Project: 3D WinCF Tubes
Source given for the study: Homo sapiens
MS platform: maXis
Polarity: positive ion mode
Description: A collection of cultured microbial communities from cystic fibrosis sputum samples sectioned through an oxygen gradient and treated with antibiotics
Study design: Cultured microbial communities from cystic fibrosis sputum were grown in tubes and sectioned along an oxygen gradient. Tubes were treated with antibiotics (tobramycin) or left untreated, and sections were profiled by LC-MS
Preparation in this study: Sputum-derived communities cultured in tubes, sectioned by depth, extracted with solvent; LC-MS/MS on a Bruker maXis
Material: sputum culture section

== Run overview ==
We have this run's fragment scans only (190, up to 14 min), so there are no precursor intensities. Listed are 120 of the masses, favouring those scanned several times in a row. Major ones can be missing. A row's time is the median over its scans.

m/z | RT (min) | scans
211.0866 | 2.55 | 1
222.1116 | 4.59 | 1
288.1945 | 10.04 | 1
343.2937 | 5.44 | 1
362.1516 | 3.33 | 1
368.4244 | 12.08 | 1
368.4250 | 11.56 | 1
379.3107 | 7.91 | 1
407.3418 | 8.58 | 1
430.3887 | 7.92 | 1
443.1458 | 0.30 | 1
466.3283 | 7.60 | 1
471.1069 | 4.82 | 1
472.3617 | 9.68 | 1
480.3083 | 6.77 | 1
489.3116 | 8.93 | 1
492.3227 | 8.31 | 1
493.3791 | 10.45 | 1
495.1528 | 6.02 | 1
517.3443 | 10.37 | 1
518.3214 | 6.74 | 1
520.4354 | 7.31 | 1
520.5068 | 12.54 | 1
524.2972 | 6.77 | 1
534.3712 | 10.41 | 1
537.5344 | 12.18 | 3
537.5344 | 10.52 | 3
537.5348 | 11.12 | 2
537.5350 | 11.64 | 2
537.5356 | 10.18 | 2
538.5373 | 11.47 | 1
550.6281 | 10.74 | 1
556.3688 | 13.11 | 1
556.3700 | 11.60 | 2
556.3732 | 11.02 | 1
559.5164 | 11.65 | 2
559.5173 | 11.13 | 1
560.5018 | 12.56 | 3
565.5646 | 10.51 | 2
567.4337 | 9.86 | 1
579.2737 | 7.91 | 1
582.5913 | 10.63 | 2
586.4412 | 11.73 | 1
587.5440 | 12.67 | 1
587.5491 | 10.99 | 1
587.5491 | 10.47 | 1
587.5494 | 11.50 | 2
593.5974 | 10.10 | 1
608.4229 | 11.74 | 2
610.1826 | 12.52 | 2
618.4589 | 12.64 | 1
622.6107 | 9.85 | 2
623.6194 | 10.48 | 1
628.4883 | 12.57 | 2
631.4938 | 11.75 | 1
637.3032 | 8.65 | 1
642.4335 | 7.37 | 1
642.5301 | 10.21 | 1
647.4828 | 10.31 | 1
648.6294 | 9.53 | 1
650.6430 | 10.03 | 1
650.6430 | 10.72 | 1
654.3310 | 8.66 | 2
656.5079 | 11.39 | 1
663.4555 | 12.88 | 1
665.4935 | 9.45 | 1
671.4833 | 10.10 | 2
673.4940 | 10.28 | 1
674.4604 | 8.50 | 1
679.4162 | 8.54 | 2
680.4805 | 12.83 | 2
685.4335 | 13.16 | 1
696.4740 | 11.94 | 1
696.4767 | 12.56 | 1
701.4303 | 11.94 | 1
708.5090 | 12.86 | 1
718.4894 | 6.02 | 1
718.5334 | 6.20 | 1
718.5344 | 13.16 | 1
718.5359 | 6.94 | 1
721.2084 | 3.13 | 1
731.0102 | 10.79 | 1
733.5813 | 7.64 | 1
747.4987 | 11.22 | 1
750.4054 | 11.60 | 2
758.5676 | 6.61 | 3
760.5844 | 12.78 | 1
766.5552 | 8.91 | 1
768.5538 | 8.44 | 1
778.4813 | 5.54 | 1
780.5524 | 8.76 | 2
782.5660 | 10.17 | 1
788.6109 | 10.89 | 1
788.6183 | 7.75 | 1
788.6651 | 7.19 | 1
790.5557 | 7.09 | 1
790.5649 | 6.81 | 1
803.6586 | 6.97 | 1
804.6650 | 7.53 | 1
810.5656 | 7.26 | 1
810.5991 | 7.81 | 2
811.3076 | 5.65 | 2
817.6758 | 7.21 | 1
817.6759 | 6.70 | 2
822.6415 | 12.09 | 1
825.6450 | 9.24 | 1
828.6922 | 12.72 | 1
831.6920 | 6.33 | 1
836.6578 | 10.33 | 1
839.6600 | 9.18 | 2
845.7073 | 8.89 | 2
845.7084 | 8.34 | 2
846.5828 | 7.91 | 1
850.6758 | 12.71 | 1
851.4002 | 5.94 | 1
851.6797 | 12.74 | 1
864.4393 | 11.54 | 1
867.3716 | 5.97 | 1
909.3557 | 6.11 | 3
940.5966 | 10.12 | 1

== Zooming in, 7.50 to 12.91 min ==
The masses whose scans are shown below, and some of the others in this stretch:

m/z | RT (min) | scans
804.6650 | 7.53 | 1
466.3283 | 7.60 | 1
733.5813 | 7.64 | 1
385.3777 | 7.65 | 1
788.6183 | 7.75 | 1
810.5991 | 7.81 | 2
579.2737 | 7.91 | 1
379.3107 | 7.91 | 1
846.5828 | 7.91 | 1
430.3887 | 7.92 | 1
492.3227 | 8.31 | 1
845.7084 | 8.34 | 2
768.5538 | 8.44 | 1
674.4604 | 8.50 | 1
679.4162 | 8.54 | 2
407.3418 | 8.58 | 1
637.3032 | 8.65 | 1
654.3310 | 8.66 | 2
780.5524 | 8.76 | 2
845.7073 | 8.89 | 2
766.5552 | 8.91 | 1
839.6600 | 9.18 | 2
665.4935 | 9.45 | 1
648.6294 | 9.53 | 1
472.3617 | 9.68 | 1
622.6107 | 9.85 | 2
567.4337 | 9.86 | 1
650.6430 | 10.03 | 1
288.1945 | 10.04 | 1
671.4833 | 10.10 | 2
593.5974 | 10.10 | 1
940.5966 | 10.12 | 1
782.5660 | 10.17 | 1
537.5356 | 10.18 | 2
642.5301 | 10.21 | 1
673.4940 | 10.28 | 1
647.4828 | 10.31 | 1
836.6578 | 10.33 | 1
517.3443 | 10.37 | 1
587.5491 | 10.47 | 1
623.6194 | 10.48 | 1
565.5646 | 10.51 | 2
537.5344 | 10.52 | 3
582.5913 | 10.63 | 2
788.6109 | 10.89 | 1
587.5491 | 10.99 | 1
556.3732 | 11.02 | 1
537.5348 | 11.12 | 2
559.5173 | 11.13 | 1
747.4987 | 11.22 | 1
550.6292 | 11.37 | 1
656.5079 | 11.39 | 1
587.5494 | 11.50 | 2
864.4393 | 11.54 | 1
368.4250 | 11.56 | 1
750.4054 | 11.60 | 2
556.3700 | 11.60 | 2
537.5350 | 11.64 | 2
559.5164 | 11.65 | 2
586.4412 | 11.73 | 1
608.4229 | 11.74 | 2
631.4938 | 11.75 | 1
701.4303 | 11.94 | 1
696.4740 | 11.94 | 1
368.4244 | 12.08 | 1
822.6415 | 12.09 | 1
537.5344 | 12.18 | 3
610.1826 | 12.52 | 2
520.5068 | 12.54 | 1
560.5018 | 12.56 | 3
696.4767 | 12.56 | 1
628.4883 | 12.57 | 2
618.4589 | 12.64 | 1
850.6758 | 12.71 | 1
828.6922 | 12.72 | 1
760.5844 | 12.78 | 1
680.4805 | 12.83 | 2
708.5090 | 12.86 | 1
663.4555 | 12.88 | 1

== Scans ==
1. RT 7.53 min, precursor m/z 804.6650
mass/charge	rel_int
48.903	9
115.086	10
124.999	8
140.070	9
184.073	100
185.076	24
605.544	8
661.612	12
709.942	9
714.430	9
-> Tentative composition C45H92N2O7P+. What was isolated is the M+1 isotope of that ion.

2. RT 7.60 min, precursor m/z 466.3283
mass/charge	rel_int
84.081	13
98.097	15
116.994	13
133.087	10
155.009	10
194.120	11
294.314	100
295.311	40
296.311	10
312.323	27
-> Tentatively the lipid LPE O-18:1 (C23H48NO6P, [M+H]+).

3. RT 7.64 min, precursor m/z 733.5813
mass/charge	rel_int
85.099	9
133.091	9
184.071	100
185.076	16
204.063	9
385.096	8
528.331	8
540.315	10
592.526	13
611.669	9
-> Tentative composition C40H82N2O7P+.

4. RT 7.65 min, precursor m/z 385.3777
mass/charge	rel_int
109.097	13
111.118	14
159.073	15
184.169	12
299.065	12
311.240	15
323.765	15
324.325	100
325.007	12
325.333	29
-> Tentative composition C23H49N2O2+. This scan alone may not settle the call.
Possible structures for C23H48N2O2 [M+H]+ (probability): N,N-dimethyl-3-(octadecanoylamino)propan-1-amine oxide, CCCCCCCCCCCCCCCCCC(=O)NCCC[N+](C)(C)[O-], p=31%; something else, p=69%

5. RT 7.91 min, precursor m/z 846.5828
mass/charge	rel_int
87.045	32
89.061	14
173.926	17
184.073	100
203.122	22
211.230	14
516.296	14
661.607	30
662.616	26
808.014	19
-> Tentative composition C47H86KNO7P+. This ion alone may not settle the call.

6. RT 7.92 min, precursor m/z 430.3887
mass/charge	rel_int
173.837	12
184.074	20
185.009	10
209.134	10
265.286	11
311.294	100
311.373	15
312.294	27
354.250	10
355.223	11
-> Tentative composition C25H52NO4+.

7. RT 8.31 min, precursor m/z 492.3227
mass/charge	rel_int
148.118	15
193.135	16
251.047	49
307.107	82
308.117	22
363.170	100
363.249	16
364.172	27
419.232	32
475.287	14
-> Tentative composition C28H47NO4P+. This ion alone may not settle the call.

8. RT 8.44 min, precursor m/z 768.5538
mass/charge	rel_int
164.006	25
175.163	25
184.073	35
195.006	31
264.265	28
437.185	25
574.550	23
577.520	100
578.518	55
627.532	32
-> Mass differences fit C2H8NO4P to 627.532. Tentative composition C43H79NO8P+.

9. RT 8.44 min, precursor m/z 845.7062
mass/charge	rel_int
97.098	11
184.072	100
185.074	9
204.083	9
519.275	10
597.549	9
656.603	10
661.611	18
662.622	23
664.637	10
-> Tentatively the lipid PC O-40:2 (C48H94NO7P, [M+NH4]+). This scan alone may not settle the call.

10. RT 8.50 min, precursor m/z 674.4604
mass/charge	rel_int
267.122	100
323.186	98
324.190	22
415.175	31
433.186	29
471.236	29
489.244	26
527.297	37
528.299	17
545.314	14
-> Likely CC(C)(C)c1cc(CCC(=O)OCC(CO)(CO)COC(=O)CCc2cc(C(C)(C)C)c(O)c(C(C)(C)C)c2)cc(C(C)(C)C)c1O (C39H60O8, [M+NH4]+).
Possible structures for C39H60O8 [M+NH4]+ (probability): CC(C)(C)c1cc(CCC(=O)OCC(CO)(CO)COC(=O)CCc2cc(C(C)(C)C)c(O)c(C(C)(C)C)c2)cc(C(C)(C)C)c1O, p=76%; something else, p=24%

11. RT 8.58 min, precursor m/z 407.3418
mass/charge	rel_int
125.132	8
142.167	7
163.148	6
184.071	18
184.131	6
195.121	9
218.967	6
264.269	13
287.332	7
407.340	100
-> Small ions: 163.148 C12H19+, 125.132 C9H17+.

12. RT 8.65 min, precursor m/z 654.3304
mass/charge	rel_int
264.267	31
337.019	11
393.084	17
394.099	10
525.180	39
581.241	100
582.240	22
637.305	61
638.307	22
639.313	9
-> Mass differences fit NH3 to 637.305. Tentative composition C33H54NO8P2+. The call may need more than this one scan.

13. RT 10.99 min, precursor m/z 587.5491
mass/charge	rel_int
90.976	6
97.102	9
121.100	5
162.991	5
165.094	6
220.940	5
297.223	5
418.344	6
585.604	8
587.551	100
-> Composition C36H72N2NaO2+; not identified further. This ion alone may not settle the call.

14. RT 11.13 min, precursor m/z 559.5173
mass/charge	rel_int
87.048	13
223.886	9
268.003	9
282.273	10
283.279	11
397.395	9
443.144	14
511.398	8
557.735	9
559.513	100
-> Composition C34H68N2NaO2+; not identified further. This ion alone may not settle the call.

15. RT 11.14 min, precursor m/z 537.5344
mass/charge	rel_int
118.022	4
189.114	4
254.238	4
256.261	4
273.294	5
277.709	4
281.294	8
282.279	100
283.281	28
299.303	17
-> Tentatively N-[2-(hexadecanoylamino)ethyl]hexadecanamide, CCCCCCCCCCCCCCCC(=O)NCCNC(=O)CCCCCCCCCCCCCCC or a related isomer (C34H68N2O2, [M+H]+).

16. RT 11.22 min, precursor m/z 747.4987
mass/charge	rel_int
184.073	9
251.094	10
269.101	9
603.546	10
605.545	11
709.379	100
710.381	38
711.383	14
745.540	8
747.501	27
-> Tentative composition C41H73NaO8P+. This ion alone may not settle the call. Much of the strong signal is not assigned to this ion.

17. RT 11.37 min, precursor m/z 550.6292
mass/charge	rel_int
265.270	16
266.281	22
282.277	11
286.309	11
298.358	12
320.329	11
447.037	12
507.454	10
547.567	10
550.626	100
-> Tentative composition C38H80N+. Much of the strong signal is not assigned to this ion.

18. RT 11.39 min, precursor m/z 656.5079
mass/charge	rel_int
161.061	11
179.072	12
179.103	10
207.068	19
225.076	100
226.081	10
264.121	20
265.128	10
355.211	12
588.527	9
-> Likely formula C37H66O8 ([M+NH4]+, ion C37H70NO8+). This scan alone may not settle the call.

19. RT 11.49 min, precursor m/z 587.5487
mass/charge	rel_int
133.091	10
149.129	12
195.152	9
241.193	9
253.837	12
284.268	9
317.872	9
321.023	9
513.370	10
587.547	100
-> Tentative composition C36H72N2NaO2+. This ion alone may not settle the call.

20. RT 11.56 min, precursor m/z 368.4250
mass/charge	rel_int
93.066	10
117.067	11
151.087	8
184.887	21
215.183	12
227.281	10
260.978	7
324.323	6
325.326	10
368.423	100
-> Tentative composition C25H54N+.

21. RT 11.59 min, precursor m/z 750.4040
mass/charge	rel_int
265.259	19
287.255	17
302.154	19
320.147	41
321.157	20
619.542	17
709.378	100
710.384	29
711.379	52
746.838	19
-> Ranked ion formulas (unconfirmed): C39H60NO13+, score 0.12.

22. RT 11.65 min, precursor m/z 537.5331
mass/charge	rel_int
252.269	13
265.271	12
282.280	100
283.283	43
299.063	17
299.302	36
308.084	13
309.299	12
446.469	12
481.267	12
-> Mass differences fit C3H9NO2 to 446.469. Tentative composition C34H69N2O2+.

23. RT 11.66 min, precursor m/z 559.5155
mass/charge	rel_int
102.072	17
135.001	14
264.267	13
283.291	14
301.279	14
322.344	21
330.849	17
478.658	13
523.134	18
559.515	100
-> Tentative composition C34H68N2NaO2+. This ion alone may not settle the call.

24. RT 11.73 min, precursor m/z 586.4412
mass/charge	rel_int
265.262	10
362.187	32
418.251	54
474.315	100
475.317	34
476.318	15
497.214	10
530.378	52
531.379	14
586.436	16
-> Mass differences fit C4H8 to 530.378. Tentative composition C38H56N3O2+. This scan alone may not settle the call.

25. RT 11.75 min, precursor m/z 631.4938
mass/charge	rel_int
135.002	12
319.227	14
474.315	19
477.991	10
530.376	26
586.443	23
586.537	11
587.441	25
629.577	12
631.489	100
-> Tentative composition C39H67O6+. This scan alone may not settle the call. Much of the strong signal is not assigned to this ion.

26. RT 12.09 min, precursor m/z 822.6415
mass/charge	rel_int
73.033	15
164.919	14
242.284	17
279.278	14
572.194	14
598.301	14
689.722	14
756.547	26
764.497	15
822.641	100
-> Composition C46H89NNaO9+; not identified further. This ion alone may not settle the call. Much of the strong signal is not assigned to this ion.

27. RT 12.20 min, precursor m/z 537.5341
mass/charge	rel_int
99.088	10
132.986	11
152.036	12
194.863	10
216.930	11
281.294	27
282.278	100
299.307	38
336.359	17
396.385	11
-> Tentative composition C34H69N2O2+. This scan alone may not settle the call.
Possible structures for C34H68N2O2 [M+H]+ (probability): N-[2-(hexadecanoylamino)ethyl]hexadecanamide, CCCCCCCCCCCCCCCC(=O)NCCNC(=O)CCCCCCCCCCCCCCC, p=24%; something else, p=76%

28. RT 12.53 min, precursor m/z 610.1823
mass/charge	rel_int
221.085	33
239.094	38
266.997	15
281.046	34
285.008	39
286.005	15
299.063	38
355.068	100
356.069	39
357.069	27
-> Reads as siloxane background ion.

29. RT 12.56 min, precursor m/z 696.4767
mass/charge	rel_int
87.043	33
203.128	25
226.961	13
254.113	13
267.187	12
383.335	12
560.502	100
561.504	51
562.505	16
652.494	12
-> Small ions: 87.043 C4H7O2+.

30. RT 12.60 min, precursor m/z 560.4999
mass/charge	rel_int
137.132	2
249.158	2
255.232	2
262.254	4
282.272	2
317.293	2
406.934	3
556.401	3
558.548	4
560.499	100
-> Composition C34H67NNaO3+; not identified further. This ion alone may not settle the call.

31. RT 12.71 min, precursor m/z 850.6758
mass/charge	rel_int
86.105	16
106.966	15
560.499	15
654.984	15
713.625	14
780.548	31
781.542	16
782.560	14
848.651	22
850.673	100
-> Composition C48H93NNaO9+; not identified further. This ion alone may not settle the call.

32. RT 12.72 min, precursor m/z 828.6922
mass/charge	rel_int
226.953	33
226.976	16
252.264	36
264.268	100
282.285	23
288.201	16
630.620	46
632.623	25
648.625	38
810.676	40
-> Mass differences fit H2O to 810.676, C6H12O6 to 648.625. Likely the lipid HexCer 42:1;O3 (C48H93NO9, [M+H]+).

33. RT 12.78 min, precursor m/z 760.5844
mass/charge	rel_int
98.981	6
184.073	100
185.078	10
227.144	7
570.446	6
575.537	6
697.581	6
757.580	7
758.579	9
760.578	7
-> Likely the lipid PC 34:1 (C42H82NO8P, [M+H]+).

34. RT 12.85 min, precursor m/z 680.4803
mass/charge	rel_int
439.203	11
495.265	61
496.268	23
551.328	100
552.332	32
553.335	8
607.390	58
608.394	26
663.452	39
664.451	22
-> Mass differences fit NH3 to 663.452. Tentative composition C42H67NO4P+.

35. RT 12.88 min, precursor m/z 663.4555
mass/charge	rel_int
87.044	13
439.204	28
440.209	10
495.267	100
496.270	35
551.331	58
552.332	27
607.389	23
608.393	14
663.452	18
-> Tentative: Tris(2,4-di-tert-butylphenyl)phosphate (C42H63O4P, [M+H]+), CC(C)(C)c1ccc(OP(=O)(Oc2ccc(C(C)(C)C)cc2C(C)(C)C)Oc2ccc(C(C)(C)C)cc2C(C)(C)C)c(C(C)(C)C)c1, or a close isomer.

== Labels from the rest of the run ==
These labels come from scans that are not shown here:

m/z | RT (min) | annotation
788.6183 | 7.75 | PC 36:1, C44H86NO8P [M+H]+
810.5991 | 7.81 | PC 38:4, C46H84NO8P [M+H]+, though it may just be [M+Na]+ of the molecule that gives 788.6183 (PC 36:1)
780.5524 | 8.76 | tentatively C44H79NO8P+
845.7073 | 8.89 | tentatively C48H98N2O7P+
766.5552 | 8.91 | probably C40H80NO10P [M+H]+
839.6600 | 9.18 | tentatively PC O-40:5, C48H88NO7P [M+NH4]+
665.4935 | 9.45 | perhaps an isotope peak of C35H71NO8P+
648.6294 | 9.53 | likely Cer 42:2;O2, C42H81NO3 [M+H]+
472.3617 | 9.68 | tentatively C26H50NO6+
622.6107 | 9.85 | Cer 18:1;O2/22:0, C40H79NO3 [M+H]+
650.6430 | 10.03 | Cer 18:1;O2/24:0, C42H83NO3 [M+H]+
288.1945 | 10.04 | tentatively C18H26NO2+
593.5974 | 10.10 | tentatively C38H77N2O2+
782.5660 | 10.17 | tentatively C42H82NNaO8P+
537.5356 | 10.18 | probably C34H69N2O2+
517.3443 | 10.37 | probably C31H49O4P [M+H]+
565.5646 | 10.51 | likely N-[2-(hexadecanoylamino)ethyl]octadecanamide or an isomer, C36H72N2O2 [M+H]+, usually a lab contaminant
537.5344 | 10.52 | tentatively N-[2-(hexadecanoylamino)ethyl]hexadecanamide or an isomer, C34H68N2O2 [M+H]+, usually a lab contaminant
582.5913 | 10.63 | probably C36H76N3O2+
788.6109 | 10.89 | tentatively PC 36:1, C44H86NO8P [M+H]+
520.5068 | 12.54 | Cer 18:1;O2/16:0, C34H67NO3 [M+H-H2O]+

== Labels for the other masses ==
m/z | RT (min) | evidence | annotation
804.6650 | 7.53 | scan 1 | perhaps an isotope peak of C45H92N2O7P+
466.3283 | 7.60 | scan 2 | tentatively LPE O-18:1, C23H48NO6P [M+H]+
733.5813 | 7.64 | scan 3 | tentatively C40H82N2O7P+
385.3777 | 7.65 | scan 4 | tentatively C23H49N2O2+
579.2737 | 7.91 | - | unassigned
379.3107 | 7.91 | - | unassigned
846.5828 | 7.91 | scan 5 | tentatively C47H86KNO7P+
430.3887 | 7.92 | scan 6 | tentatively C25H52NO4+
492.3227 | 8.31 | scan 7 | tentatively C28H47NO4P+
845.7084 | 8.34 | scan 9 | tentatively PC O-40:2, C48H94NO7P [M+NH4]+
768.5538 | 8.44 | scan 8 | tentatively C43H79NO8P+
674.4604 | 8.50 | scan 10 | likely CC(C)(C)c1cc(CCC(=O)OCC(CO)(CO)COC(=O)CCc2cc(C(C)(C)C)c(O)c(C(C)(C)C)c2)cc(C(C)(C)C)c1O, C39H60O8 [M+NH4]+, usually a lab contaminant
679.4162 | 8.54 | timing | probably [M+Na]+ of the molecule that gives 674.4604 (C39H60O8), usually a lab contaminant
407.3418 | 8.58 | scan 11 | unassigned
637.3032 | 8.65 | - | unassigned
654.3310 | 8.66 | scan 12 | tentatively C33H54NO8P2+
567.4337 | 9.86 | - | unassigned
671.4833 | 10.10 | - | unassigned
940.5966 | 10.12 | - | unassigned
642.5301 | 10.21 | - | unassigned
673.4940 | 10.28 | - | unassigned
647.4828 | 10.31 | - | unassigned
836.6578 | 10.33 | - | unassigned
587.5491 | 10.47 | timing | probably [M+Na]+ of the molecule that gives 565.5646 (likely N-[2-(hexadecanoylamino)ethyl]octadecanamide or an isomer), usually a lab contaminant
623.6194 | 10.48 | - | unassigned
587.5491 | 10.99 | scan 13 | probably C36H72N2NaO2+
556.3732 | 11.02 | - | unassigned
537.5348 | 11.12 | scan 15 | tentatively N-[2-(hexadecanoylamino)ethyl]hexadecanamide or an isomer, C34H68N2O2 [M+H]+, usually a lab contaminant
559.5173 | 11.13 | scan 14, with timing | probably [M+Na]+ of the molecule that gives 537.5348 (tentatively N-[2-(hexadecanoylamino)ethyl]hexadecanamide or an isomer), usually a lab contaminant
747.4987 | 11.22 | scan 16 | tentatively C41H73NaO8P+ (the spectrum may be mixed)
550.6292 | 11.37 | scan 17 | tentatively C38H80N+ (the spectrum may be mixed)
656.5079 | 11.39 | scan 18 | probably C37H66O8 [M+NH4]+
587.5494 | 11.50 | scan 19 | tentatively C36H72N2NaO2+
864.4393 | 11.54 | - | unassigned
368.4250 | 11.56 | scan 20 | tentatively C25H54N+
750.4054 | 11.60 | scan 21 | unassigned
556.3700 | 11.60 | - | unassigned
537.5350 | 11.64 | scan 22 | tentatively C34H69N2O2+
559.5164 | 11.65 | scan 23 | tentatively C34H68N2NaO2+
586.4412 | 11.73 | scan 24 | tentatively C38H56N3O2+
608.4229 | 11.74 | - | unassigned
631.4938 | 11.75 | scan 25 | tentatively C39H67O6+ (the spectrum may be mixed)
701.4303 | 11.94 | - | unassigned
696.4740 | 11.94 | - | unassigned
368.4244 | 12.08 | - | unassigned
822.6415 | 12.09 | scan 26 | probably C46H89NNaO9+ (the spectrum may be mixed)
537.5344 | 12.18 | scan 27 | tentatively C34H69N2O2+
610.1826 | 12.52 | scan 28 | probably a siloxane background ion
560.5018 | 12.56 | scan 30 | probably C34H67NNaO3+
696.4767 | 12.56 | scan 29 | unassigned
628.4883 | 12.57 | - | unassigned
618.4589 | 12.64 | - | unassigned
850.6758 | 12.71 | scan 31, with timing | probably [M+Na]+ of the molecule that gives 828.6922 (likely HexCer 42:1;O3)
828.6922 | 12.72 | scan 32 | likely HexCer 42:1;O3, C48H93NO9 [M+H]+
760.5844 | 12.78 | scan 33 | likely PC 34:1, C42H82NO8P [M+H]+
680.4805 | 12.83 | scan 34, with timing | probably [M+NH4]+ of the molecule that gives 663.4555 (tentatively Tris(2,4-di-tert-butylphenyl)phosphate or an isomer), usually a lab contaminant
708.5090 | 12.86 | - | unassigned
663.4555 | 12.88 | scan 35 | tentatively Tris(2,4-di-tert-butylphenyl)phosphate or an isomer, C42H63O4P [M+H]+, usually a lab contaminant

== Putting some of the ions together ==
- At 8.50 min, 2 masses probably come from one molecule, likely CC(C)(C)c1cc(CCC(=O)OCC(CO)(CO)COC(=O)CCc2cc(C(C)(C)C)c(O)c(C(C)(C)C)c2)cc(C(C)(C)C)c1O (C39H60O8), usually a lab contaminant: 674.4604 [M+NH4]+ and 679.4162 [M+Na]+.
- At 10.51 min, 2 masses probably come from one molecule, likely N-[2-(hexadecanoylamino)ethyl]octadecanamide or an isomer (C36H72N2O2), usually a lab contaminant: 565.5646 [M+H]+ and 587.5491 [M+Na]+.
- At 11.12 min, 2 masses probably come from one molecule, tentatively N-[2-(hexadecanoylamino)ethyl]hexadecanamide or an isomer (C34H68N2O2), usually a lab contaminant: 537.5348 [M+H]+ and 559.5173 [M+Na]+.
- At 12.72 min, 2 masses probably come from one molecule, likely HexCer 42:1;O3 (C48H93NO9): 828.6922 [M+H]+ and 850.6758 [M+Na]+.
- At 12.88 min, 2 masses probably come from one molecule, tentatively Tris(2,4-di-tert-butylphenyl)phosphate or an isomer (C42H63O4P), usually a lab contaminant: 663.4555 [M+H]+ and 680.4805 [M+NH4]+.